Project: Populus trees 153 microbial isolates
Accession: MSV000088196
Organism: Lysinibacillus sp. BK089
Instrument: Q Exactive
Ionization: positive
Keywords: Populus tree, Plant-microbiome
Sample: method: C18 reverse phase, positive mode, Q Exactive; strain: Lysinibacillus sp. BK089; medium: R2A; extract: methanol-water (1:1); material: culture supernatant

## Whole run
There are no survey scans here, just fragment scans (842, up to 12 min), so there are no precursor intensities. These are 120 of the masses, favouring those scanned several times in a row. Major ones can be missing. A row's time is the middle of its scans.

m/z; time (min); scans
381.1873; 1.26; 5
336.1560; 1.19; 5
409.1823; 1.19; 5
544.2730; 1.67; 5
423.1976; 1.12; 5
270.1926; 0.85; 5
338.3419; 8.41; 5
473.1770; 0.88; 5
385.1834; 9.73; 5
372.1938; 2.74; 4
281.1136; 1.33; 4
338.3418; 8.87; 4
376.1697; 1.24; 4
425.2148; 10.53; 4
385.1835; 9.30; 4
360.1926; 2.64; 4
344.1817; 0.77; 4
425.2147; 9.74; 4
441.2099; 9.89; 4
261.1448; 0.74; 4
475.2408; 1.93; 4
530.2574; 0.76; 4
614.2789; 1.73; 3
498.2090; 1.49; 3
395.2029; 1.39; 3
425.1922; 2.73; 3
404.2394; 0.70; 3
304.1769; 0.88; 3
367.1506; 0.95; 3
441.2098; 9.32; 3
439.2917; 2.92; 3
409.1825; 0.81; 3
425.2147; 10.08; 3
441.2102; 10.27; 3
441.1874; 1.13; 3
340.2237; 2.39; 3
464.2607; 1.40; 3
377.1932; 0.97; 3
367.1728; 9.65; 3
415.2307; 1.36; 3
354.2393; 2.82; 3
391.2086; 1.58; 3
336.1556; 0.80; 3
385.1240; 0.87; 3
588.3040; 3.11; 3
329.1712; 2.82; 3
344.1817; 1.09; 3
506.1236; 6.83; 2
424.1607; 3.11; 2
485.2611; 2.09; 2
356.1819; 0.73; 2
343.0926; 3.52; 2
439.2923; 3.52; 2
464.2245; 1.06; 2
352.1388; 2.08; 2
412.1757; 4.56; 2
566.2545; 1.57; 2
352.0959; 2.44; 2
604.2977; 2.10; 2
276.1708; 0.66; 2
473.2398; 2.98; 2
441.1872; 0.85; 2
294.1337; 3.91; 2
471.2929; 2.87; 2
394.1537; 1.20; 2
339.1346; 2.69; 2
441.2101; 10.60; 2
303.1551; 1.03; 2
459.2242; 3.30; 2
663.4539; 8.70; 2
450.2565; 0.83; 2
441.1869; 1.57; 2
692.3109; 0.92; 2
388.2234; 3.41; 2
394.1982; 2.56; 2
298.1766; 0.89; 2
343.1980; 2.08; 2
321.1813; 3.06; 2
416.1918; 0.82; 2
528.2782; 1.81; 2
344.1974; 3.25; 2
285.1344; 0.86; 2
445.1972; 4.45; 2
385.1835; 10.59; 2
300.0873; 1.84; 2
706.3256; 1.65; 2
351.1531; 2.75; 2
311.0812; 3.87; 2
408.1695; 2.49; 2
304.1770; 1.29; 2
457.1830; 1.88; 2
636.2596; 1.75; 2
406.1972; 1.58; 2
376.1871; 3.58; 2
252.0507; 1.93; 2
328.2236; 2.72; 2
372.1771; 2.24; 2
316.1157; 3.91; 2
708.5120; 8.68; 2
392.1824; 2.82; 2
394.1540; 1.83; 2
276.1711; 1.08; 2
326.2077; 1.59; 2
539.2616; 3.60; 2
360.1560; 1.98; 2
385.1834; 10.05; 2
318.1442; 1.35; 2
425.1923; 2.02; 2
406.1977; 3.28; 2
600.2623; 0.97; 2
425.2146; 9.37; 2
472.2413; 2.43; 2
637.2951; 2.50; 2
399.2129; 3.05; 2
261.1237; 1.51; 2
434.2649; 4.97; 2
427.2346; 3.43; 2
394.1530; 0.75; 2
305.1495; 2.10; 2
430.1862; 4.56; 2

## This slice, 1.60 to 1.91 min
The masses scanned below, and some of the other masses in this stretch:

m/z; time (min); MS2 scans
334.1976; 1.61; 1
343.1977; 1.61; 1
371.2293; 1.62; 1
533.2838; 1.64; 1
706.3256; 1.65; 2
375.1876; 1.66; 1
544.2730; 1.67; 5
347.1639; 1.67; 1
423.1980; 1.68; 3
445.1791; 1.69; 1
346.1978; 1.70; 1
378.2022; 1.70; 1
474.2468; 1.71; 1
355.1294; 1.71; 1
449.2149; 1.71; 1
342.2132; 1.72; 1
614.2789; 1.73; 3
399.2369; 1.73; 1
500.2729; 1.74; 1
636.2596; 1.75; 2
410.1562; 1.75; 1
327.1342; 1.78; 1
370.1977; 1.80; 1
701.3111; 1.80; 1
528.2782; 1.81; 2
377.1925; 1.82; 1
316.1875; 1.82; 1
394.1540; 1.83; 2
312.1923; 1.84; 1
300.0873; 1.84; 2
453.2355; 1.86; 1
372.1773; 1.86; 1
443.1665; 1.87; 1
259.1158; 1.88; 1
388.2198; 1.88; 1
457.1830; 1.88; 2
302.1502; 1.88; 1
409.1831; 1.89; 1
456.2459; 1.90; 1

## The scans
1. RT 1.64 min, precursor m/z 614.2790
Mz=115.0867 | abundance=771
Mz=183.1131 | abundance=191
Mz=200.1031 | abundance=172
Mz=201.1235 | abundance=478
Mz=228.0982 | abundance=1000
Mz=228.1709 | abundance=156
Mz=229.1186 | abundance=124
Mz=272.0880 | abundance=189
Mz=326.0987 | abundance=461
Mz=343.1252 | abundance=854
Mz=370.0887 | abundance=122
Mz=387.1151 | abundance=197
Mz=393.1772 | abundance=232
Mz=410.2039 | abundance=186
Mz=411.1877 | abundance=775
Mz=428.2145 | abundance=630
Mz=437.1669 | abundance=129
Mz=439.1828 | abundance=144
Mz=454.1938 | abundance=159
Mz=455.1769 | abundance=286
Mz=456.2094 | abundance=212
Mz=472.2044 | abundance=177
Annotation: Fragments with one fitting formula: 115.0867 C5H11N2O+.

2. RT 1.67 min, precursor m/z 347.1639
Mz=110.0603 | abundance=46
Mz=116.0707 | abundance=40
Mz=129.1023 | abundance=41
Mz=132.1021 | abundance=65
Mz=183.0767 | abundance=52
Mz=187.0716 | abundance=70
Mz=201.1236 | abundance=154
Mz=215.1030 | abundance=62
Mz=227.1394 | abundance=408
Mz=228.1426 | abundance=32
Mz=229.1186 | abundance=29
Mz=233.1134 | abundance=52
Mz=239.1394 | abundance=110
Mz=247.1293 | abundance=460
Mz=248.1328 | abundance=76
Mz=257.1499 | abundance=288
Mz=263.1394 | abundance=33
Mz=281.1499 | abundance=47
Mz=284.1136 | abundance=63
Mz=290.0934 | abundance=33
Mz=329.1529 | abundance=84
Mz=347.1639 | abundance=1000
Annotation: Neutral losses: H2O to 329.1529. Tentative composition C15H27N2O5S+. Estimated probability 0.57.

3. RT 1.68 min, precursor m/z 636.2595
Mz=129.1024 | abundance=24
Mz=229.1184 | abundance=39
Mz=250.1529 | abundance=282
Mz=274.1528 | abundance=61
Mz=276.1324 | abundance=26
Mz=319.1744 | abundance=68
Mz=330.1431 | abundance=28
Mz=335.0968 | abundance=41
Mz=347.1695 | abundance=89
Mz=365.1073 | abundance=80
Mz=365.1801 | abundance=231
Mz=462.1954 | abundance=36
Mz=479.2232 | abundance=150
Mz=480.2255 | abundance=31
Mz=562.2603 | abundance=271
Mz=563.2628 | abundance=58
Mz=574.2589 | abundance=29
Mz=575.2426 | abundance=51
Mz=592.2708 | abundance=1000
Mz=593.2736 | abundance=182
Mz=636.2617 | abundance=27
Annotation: Neutral losses: CO2 to 592.2708, C2H2O3 to 562.2603.

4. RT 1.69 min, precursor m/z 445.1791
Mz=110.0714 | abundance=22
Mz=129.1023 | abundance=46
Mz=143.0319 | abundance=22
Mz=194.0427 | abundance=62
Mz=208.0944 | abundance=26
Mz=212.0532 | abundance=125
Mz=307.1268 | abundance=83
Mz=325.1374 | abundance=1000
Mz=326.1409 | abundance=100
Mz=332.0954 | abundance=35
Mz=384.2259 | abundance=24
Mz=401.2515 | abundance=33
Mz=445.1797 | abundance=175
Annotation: Tentative formulas, best first: C17H30N2NaO10+, score 0.32.

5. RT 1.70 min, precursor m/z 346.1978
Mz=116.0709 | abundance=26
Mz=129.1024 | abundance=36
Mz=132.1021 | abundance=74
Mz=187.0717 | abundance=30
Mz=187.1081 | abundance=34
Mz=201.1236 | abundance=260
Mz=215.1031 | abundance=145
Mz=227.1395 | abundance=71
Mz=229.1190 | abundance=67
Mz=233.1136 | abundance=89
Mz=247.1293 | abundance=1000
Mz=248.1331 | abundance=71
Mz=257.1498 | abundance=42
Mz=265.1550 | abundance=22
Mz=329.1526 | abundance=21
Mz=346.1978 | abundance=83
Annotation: [M+H]+ of C15H27N3O6; a weak lead is Ile-Asp-Val, CCC(C)C(N)C(=O)NC(CC(=O)O)C(=O)NC(C(=O)O)C(C)C or something close to it. Estimated probability 0.51. Class: Polypeptides.

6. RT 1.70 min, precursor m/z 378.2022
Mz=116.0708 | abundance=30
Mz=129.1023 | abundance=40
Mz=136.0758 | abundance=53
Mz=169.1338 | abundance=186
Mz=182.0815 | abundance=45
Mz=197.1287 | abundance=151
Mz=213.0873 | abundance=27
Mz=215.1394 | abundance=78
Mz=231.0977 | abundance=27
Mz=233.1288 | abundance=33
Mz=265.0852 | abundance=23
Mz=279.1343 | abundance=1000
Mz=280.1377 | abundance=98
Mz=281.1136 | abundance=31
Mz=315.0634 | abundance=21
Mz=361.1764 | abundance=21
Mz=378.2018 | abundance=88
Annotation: [M+H]+ of C19H27N3O5; a weak lead is Val-Pro-Tyr, CC(C)C(N)C(=O)N1CCCC1C(=O)NC(Cc1ccc(O)cc1)C(=O)O or something close to it. Estimated probability 0.63. Class: Carboxylic acids and derivatives.

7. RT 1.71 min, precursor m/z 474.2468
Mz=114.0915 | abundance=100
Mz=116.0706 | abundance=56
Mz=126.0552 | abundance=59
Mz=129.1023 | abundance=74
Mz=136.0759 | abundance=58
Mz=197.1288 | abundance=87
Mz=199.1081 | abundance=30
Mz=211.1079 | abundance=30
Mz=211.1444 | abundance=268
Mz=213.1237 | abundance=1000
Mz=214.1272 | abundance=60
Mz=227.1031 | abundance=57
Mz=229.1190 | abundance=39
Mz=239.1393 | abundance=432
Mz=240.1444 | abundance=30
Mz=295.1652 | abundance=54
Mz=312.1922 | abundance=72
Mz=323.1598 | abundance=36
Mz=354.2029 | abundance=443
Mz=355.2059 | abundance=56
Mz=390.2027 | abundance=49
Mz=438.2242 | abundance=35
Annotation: Fragments with one fitting formula: 136.0759 C8H10NO+, 126.0552 C6H8NO2+, 116.0706 C5H10NO2+, 114.0915 C6H12NO+.

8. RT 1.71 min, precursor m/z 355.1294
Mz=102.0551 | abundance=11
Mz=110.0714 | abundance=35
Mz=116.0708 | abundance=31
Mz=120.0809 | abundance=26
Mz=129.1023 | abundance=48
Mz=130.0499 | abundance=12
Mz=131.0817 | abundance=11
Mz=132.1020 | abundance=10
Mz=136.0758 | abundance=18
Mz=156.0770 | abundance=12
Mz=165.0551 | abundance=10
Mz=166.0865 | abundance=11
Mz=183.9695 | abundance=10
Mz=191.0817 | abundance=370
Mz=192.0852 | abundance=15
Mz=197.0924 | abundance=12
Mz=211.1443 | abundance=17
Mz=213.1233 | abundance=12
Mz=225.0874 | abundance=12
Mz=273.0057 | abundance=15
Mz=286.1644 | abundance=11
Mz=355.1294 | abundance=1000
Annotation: Fragments with one fitting formula: 116.0708 C5H10NO2+, 110.0714 C5H8N3+.

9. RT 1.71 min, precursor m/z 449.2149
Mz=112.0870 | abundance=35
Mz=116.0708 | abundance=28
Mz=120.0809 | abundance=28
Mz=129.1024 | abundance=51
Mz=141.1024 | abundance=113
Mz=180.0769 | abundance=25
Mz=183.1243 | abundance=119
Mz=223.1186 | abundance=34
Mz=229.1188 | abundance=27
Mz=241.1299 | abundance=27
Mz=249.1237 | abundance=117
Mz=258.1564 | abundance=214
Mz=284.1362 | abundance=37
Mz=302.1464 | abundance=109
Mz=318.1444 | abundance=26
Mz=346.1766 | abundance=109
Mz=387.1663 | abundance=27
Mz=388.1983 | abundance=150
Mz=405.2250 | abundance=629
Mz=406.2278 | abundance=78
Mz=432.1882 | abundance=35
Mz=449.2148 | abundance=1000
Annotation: Ion C20H29N6O6+, likely [M+H]+ of C20H28N6O6; structure open. Estimated probability 0.97.

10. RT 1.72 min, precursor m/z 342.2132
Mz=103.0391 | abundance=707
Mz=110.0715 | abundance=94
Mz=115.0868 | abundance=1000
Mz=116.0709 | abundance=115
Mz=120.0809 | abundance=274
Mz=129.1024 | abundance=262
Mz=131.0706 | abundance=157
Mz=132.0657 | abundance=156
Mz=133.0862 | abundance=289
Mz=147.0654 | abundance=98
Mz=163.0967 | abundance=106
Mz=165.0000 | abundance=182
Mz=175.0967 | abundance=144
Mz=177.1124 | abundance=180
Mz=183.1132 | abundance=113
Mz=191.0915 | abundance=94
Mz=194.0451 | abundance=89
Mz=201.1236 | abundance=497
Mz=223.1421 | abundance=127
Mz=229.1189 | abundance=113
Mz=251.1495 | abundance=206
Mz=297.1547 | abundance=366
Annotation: Neutral losses: C2H7N to 297.1547, C3H9NO2 to 251.1495. Ion formula C15H28N5O4+; adduct and structure open. A better scan would help confirm this. Estimated probability 0.91.

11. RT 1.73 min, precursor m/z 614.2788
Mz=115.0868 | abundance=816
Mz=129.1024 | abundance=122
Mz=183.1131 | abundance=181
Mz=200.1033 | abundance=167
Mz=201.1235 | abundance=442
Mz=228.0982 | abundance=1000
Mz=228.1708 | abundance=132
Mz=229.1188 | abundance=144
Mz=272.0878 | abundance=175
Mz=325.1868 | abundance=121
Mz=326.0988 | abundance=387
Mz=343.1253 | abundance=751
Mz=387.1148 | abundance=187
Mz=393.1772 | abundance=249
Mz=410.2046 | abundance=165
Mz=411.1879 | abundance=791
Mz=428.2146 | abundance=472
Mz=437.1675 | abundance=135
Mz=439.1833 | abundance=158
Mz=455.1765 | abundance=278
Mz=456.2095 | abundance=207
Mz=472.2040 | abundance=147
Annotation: Fragments with one fitting formula: 115.0868 C5H11N2O+.

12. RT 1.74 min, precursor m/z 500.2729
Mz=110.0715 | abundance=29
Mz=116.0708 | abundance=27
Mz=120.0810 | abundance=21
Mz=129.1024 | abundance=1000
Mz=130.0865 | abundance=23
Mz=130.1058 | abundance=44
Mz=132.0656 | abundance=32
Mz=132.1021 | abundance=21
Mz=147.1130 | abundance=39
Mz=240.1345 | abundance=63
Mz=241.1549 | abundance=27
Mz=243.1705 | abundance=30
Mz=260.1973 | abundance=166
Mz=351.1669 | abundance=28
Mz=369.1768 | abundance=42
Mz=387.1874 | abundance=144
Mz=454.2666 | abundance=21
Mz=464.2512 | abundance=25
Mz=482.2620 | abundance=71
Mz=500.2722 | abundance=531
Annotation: Tentative composition C22H38N5O8+. Estimated probability 0.53.

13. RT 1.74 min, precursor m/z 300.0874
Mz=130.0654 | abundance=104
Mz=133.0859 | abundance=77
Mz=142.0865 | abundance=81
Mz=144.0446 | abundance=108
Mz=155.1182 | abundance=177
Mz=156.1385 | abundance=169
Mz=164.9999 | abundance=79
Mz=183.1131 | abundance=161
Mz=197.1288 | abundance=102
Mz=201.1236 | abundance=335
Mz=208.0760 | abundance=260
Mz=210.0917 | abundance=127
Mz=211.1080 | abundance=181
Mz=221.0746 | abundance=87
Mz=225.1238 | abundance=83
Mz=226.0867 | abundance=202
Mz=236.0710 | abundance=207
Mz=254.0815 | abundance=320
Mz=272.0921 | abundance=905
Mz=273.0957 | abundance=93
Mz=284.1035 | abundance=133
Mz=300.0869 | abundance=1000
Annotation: Neutral losses: CO to 272.0921, CH2O2 to 254.0815, CH2O2 + H2O to 236.0710, C2H2O3 to 226.0867. Ion C16H14NO5+, likely [M+H]+ of C16H13NO5; structure open. Estimated probability 0.83.

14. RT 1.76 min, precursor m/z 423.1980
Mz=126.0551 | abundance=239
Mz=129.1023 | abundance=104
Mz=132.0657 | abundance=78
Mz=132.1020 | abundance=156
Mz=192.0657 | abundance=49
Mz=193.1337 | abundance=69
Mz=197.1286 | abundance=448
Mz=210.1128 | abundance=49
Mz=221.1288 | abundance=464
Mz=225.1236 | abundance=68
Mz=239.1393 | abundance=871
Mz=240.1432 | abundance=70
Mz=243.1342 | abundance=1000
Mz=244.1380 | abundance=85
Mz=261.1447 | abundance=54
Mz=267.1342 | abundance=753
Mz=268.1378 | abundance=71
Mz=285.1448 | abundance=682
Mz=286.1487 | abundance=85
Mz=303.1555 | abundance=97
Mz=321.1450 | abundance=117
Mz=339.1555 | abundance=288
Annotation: Neutral losses: C6H12O6 to 243.1342. Tentative composition C17H31N2O10+. This spectrum alone may not be enough to confirm it. Estimated probability 0.70.

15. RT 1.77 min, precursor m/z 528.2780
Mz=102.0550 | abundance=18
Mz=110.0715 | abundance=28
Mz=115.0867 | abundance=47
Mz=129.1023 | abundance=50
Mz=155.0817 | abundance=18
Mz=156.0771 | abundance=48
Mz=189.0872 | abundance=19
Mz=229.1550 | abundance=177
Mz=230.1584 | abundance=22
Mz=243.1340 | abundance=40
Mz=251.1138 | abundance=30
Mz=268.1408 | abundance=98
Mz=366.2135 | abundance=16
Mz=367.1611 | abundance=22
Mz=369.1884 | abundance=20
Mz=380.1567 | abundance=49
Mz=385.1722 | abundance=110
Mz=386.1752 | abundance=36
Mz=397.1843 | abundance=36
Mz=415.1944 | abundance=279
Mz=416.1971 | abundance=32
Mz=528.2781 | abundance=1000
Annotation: Tentative composition C22H38N7O8+. A better scan would help confirm this. Estimated probability 0.87.

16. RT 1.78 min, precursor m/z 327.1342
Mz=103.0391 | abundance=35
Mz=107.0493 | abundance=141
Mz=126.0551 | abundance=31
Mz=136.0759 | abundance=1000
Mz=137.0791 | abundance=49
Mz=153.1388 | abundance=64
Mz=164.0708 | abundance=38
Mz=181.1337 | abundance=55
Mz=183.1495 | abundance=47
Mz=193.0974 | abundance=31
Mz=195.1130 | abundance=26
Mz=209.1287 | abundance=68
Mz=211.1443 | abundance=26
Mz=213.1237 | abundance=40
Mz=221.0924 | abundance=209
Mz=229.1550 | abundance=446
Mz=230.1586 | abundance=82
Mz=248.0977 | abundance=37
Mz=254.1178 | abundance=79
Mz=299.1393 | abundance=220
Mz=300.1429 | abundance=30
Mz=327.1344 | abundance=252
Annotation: Neutral losses: CO to 299.1393. [M+H]+ of C18H18N2O4; a weak lead is O=C1NC(Cc2ccc(O)cc2)C(=O)NC1Cc1ccc(O)cc1 or something close to it. Estimated probability 0.66.

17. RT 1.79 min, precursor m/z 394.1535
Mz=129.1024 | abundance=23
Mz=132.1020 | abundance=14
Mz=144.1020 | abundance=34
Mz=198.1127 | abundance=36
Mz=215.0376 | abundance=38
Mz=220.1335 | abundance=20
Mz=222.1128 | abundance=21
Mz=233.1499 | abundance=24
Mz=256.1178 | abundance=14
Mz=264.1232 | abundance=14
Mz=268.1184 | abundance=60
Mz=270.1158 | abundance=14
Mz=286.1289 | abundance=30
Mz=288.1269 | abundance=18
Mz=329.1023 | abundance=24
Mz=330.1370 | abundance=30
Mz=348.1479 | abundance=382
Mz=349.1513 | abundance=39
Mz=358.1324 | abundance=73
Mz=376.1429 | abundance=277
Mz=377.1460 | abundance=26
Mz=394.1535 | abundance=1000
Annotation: Neutral losses: H2O to 376.1429, 2 H2O to 358.1324, CH2O2 to 348.1479. Fragments with one fitting formula: 144.1020 C7H14NO2+.

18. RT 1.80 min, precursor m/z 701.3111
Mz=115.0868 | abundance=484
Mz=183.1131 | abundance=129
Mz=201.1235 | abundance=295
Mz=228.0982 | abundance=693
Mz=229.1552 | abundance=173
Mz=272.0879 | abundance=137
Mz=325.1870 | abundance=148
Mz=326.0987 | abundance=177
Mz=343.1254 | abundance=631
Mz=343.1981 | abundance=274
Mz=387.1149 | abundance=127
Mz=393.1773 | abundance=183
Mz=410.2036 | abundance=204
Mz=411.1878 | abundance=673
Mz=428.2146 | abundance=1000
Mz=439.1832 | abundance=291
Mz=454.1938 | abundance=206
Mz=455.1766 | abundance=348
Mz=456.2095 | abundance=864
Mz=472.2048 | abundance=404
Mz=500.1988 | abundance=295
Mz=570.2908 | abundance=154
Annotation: Fragments with one fitting formula: 115.0868 C5H11N2O+.

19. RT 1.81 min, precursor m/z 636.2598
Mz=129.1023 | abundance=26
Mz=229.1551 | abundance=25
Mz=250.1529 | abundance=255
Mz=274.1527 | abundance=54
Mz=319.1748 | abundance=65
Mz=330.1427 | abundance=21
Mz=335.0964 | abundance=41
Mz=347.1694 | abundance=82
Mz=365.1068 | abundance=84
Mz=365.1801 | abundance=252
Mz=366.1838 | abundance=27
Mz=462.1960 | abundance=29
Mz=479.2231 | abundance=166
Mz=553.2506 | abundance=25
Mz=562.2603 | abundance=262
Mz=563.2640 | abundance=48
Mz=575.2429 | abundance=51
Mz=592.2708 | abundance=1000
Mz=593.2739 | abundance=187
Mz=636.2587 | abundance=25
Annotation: Neutral losses: CO2 to 592.2708, C2H2O3 to 562.2603.

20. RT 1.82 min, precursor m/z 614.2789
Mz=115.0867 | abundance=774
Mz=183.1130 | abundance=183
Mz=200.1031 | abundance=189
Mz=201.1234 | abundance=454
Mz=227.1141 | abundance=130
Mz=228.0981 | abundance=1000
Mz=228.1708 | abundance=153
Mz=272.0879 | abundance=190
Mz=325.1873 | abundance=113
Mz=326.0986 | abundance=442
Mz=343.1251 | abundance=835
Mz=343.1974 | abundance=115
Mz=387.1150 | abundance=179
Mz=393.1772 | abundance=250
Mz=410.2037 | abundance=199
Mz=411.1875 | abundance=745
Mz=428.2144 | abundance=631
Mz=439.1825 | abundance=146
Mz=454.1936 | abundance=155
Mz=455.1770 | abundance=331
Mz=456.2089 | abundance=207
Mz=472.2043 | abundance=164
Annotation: Fragments with one fitting formula: 115.0867 C5H11N2O+.

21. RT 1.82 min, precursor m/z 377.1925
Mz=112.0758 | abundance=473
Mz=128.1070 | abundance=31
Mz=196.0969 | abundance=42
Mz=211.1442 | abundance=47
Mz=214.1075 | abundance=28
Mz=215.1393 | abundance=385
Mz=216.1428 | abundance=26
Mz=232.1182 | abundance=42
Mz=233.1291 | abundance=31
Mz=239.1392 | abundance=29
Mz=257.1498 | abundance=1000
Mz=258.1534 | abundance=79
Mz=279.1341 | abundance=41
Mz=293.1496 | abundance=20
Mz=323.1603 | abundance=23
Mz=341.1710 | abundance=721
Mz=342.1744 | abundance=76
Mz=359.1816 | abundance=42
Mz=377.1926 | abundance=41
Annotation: Neutral losses: 2 H2O to 341.1710, C6H10O5 to 215.1393. Ion C16H29N2O8+, likely [M+H]+ of C16H28N2O8; structure open. Estimated probability 0.77.

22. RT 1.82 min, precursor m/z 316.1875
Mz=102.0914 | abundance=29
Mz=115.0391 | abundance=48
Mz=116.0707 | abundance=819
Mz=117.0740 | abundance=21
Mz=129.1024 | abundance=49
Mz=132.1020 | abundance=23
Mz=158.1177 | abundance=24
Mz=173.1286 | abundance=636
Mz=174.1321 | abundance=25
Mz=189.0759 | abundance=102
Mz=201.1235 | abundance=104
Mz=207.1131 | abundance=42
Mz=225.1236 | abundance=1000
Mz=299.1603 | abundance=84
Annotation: Neutral losses: C3H9NO2 to 225.1236. Ion C14H26N3O5+, likely [M+H]+ of C14H25N3O5; structure open. Estimated probability 0.79. Class: Carboxylic acids and derivatives.
Structure candidates for C14H25N3O5 [M+H]+, most likely first: Thr-Val-Pro, CC(C)C(NC(=O)C(N)C(C)O)C(=O)N1CCCC1C(=O)O (0.18); Ser-Ile-Pro, CCC(C)C(NC(=O)C(N)CO)C(=O)N1CCCC1C(=O)O (0.10); Val-Thr-Pro, CC(C)C(N)C(=O)NC(C(=O)N1CCCC1C(=O)O)C(C)O (0.08); Ser-Leu-Pro, CC(C)CC(NC(=O)C(N)CO)C(=O)N1CCCC1C(=O)O (0.06); none of these (0.58)

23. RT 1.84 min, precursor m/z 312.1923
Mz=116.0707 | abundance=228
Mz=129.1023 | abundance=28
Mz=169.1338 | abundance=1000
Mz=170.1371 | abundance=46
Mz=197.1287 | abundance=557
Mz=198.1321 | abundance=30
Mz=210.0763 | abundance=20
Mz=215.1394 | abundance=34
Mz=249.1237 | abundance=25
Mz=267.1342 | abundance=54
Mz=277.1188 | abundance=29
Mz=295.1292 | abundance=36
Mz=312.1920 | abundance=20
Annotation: [M+H]+ of C15H25N3O4; a weak lead is Pro-Val-Pro, CC(C)C(NC(=O)C1CCCN1)C(=O)N1CCCC1C(=O)O or something close to it. Estimated probability 0.52. Class: Carboxylic acids and derivatives.
Structure candidates for C15H25N3O4 [M+H]+, most likely first: Pro-Val-Pro, CC(C)C(NC(=O)C1CCCN1)C(=O)N1CCCC1C(=O)O (0.29); Val-pro-pro, CC(C)C(N)C(=O)N1CCCC1C(=O)N1CCCC1C(=O)O (0.11); none of these (0.60)

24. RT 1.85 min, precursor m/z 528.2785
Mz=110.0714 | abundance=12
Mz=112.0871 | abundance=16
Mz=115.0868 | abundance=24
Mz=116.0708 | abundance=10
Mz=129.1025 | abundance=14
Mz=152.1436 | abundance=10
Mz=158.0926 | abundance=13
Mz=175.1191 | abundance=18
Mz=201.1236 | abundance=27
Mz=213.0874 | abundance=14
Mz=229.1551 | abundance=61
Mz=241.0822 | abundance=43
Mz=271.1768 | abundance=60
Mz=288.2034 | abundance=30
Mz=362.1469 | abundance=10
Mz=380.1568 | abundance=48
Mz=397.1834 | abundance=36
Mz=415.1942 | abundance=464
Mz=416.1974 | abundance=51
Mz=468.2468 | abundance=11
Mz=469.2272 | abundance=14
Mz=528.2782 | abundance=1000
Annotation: Ion C22H38N7O8+, likely [M+H]+ of C22H37N7O8; structure open. Estimated probability 0.78.

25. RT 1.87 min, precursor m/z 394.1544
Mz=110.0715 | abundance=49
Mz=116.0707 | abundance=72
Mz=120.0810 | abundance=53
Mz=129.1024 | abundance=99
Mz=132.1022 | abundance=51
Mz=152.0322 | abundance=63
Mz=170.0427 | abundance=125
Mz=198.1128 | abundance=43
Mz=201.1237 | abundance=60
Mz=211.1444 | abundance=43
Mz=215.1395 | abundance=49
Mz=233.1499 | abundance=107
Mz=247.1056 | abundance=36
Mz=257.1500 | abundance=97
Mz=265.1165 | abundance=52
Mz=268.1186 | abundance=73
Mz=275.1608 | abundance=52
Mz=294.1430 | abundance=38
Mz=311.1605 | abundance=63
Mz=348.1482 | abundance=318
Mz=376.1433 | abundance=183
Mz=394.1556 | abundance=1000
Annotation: Neutral losses: H2O to 376.1433, CH2O2 to 348.1482. Fragments with one fitting formula: 132.1022 C6H14NO2+, 116.0707 C5H10NO2+, 110.0715 C5H8N3+. Often a marker: 110.0715 (histidine immonium); isomers are possible.

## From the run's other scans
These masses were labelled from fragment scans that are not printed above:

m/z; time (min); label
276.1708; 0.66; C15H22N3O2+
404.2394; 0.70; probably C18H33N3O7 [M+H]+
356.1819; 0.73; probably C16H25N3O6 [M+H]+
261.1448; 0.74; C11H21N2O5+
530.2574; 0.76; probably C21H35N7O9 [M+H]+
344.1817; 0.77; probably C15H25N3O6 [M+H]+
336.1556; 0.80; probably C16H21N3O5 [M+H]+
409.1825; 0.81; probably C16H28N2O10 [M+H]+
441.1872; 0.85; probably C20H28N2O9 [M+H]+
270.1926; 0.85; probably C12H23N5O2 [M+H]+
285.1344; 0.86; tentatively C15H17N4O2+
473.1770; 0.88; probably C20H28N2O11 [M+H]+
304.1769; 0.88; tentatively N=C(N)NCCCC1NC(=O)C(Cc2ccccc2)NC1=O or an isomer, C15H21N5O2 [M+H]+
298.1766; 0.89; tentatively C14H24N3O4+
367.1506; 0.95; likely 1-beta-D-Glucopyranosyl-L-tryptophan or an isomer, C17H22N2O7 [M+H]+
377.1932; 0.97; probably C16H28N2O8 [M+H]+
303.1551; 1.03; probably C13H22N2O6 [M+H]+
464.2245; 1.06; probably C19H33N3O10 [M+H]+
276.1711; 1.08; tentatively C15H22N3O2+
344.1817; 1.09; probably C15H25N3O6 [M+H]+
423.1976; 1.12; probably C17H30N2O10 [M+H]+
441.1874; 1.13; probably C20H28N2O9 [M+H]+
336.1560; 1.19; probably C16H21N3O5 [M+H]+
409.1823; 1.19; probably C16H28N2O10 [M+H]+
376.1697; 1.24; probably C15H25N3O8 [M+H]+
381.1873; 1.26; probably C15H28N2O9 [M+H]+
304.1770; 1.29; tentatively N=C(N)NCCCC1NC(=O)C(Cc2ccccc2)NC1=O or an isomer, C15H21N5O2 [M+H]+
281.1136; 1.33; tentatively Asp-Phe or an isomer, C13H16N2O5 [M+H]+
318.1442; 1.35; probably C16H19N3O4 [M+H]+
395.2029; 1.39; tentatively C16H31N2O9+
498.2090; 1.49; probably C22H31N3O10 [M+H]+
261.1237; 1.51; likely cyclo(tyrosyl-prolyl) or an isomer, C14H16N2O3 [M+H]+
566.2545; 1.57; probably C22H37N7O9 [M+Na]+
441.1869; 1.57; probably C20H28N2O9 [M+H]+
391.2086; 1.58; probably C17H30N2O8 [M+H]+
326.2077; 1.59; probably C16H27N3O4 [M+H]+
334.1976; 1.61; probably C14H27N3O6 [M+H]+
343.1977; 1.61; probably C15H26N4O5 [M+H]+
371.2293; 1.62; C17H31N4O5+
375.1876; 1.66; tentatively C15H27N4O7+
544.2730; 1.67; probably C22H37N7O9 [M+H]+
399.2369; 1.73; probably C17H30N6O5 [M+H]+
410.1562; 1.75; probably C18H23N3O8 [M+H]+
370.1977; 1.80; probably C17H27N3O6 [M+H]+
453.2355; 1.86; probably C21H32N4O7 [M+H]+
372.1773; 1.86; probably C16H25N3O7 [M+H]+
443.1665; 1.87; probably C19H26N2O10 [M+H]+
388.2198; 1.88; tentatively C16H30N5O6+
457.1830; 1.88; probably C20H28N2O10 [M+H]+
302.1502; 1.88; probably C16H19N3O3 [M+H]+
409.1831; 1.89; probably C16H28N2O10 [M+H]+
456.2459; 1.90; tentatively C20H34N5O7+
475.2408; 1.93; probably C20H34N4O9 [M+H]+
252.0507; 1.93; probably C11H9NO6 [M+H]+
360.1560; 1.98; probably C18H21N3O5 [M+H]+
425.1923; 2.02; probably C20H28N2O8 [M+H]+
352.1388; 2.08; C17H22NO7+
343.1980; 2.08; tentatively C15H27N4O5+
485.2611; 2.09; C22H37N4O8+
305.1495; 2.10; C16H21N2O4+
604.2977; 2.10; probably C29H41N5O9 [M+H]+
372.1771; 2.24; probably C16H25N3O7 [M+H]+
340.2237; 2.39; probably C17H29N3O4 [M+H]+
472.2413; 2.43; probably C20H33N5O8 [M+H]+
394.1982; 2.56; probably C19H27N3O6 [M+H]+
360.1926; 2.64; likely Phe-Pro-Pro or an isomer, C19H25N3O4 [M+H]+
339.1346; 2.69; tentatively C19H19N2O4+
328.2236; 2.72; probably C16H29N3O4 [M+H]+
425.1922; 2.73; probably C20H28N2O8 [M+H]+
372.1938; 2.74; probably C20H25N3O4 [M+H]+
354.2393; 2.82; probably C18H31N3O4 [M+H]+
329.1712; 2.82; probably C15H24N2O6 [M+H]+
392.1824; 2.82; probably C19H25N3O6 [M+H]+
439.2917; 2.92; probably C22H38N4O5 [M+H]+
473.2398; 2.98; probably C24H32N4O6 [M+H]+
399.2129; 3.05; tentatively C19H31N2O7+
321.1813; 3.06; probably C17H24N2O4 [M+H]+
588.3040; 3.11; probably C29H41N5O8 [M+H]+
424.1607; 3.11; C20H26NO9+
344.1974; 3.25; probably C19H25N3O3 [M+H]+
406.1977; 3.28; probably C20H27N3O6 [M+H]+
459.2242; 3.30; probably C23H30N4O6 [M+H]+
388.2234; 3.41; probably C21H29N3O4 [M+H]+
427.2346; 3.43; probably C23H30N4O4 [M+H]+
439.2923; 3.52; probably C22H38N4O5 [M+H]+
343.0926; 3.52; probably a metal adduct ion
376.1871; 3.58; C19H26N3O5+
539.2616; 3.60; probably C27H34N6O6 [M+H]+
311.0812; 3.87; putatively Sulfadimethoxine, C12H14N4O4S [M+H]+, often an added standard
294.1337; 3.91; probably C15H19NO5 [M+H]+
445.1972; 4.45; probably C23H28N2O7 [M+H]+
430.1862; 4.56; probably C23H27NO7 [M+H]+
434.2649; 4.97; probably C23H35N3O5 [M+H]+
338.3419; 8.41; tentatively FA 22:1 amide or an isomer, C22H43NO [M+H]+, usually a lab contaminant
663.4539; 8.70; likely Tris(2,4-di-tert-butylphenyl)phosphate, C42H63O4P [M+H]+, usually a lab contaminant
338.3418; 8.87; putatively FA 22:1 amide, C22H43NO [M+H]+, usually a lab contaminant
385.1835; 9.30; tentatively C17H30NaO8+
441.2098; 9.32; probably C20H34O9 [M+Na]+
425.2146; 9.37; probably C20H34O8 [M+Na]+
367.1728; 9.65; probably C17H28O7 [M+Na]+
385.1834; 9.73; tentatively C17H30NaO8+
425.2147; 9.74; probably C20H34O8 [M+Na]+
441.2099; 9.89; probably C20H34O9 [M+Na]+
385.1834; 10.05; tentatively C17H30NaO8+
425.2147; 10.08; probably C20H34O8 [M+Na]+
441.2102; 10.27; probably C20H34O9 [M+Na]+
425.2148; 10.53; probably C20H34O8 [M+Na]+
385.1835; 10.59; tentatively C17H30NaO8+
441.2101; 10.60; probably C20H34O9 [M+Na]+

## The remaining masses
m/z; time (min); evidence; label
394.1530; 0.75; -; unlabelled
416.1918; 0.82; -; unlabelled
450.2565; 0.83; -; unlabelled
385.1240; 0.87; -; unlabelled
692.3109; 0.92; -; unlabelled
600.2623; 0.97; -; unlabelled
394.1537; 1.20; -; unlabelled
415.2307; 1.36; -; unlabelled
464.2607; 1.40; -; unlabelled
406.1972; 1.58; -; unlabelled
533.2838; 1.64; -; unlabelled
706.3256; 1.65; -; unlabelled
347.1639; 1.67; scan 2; tentatively C15H27N2O5S+
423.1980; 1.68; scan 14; tentatively C17H31N2O10+
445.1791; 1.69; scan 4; unlabelled
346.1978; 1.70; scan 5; tentatively Ile-Asp-Val or an isomer, C15H27N3O6 [M+H]+
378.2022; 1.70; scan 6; tentatively Val-Pro-Tyr or an isomer, C19H27N3O5 [M+H]+
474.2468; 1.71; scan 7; unlabelled
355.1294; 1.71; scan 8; unlabelled
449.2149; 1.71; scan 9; probably C20H28N6O6 [M+H]+
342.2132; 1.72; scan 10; probably C15H28N5O4+
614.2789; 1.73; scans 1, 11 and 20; unlabelled
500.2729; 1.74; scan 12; tentatively C22H38N5O8+
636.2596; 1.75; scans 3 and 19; unlabelled
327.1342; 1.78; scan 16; tentatively O=C1NC(Cc2ccc(O)cc2)C(=O)NC1Cc1ccc(O)cc1 or an isomer, C18H18N2O4 [M+H]+
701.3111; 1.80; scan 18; unlabelled
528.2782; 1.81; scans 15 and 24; probably C22H37N7O8 [M+H]+
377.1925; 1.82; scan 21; probably C16H28N2O8 [M+H]+
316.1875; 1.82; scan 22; probably C14H25N3O5 [M+H]+
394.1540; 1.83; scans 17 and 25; unlabelled
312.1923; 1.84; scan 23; tentatively Pro-Val-Pro or an isomer, C15H25N3O4 [M+H]+
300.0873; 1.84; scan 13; probably C16H13NO5 [M+H]+
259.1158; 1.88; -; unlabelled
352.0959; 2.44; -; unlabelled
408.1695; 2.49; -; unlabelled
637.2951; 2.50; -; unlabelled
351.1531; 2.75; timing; probably [M+Na]+ of the molecule that gives 329.1712 (C15H24N2O6)
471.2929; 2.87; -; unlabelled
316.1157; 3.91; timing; probably [M+Na]+ of the molecule that gives 294.1337 (C15H19NO5)
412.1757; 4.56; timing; probably [M+H-H2O]+ of the molecule that gives 430.1862 (C23H27NO7)
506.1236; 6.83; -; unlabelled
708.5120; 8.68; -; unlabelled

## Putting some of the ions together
- At 2.82 min, 2 masses probably come from one molecule, C15H24N2O6: 329.1712 [M+H]+ and 351.1531 [M+Na]+.
- At 3.91 min, 2 masses probably come from one molecule, C15H19NO5: 294.1337 [M+H]+ and 316.1157 [M+Na]+.
- At 4.56 min, 2 masses probably come from one molecule, C23H27NO7: 430.1862 [M+H]+ and 412.1757 [M+H-H2O]+.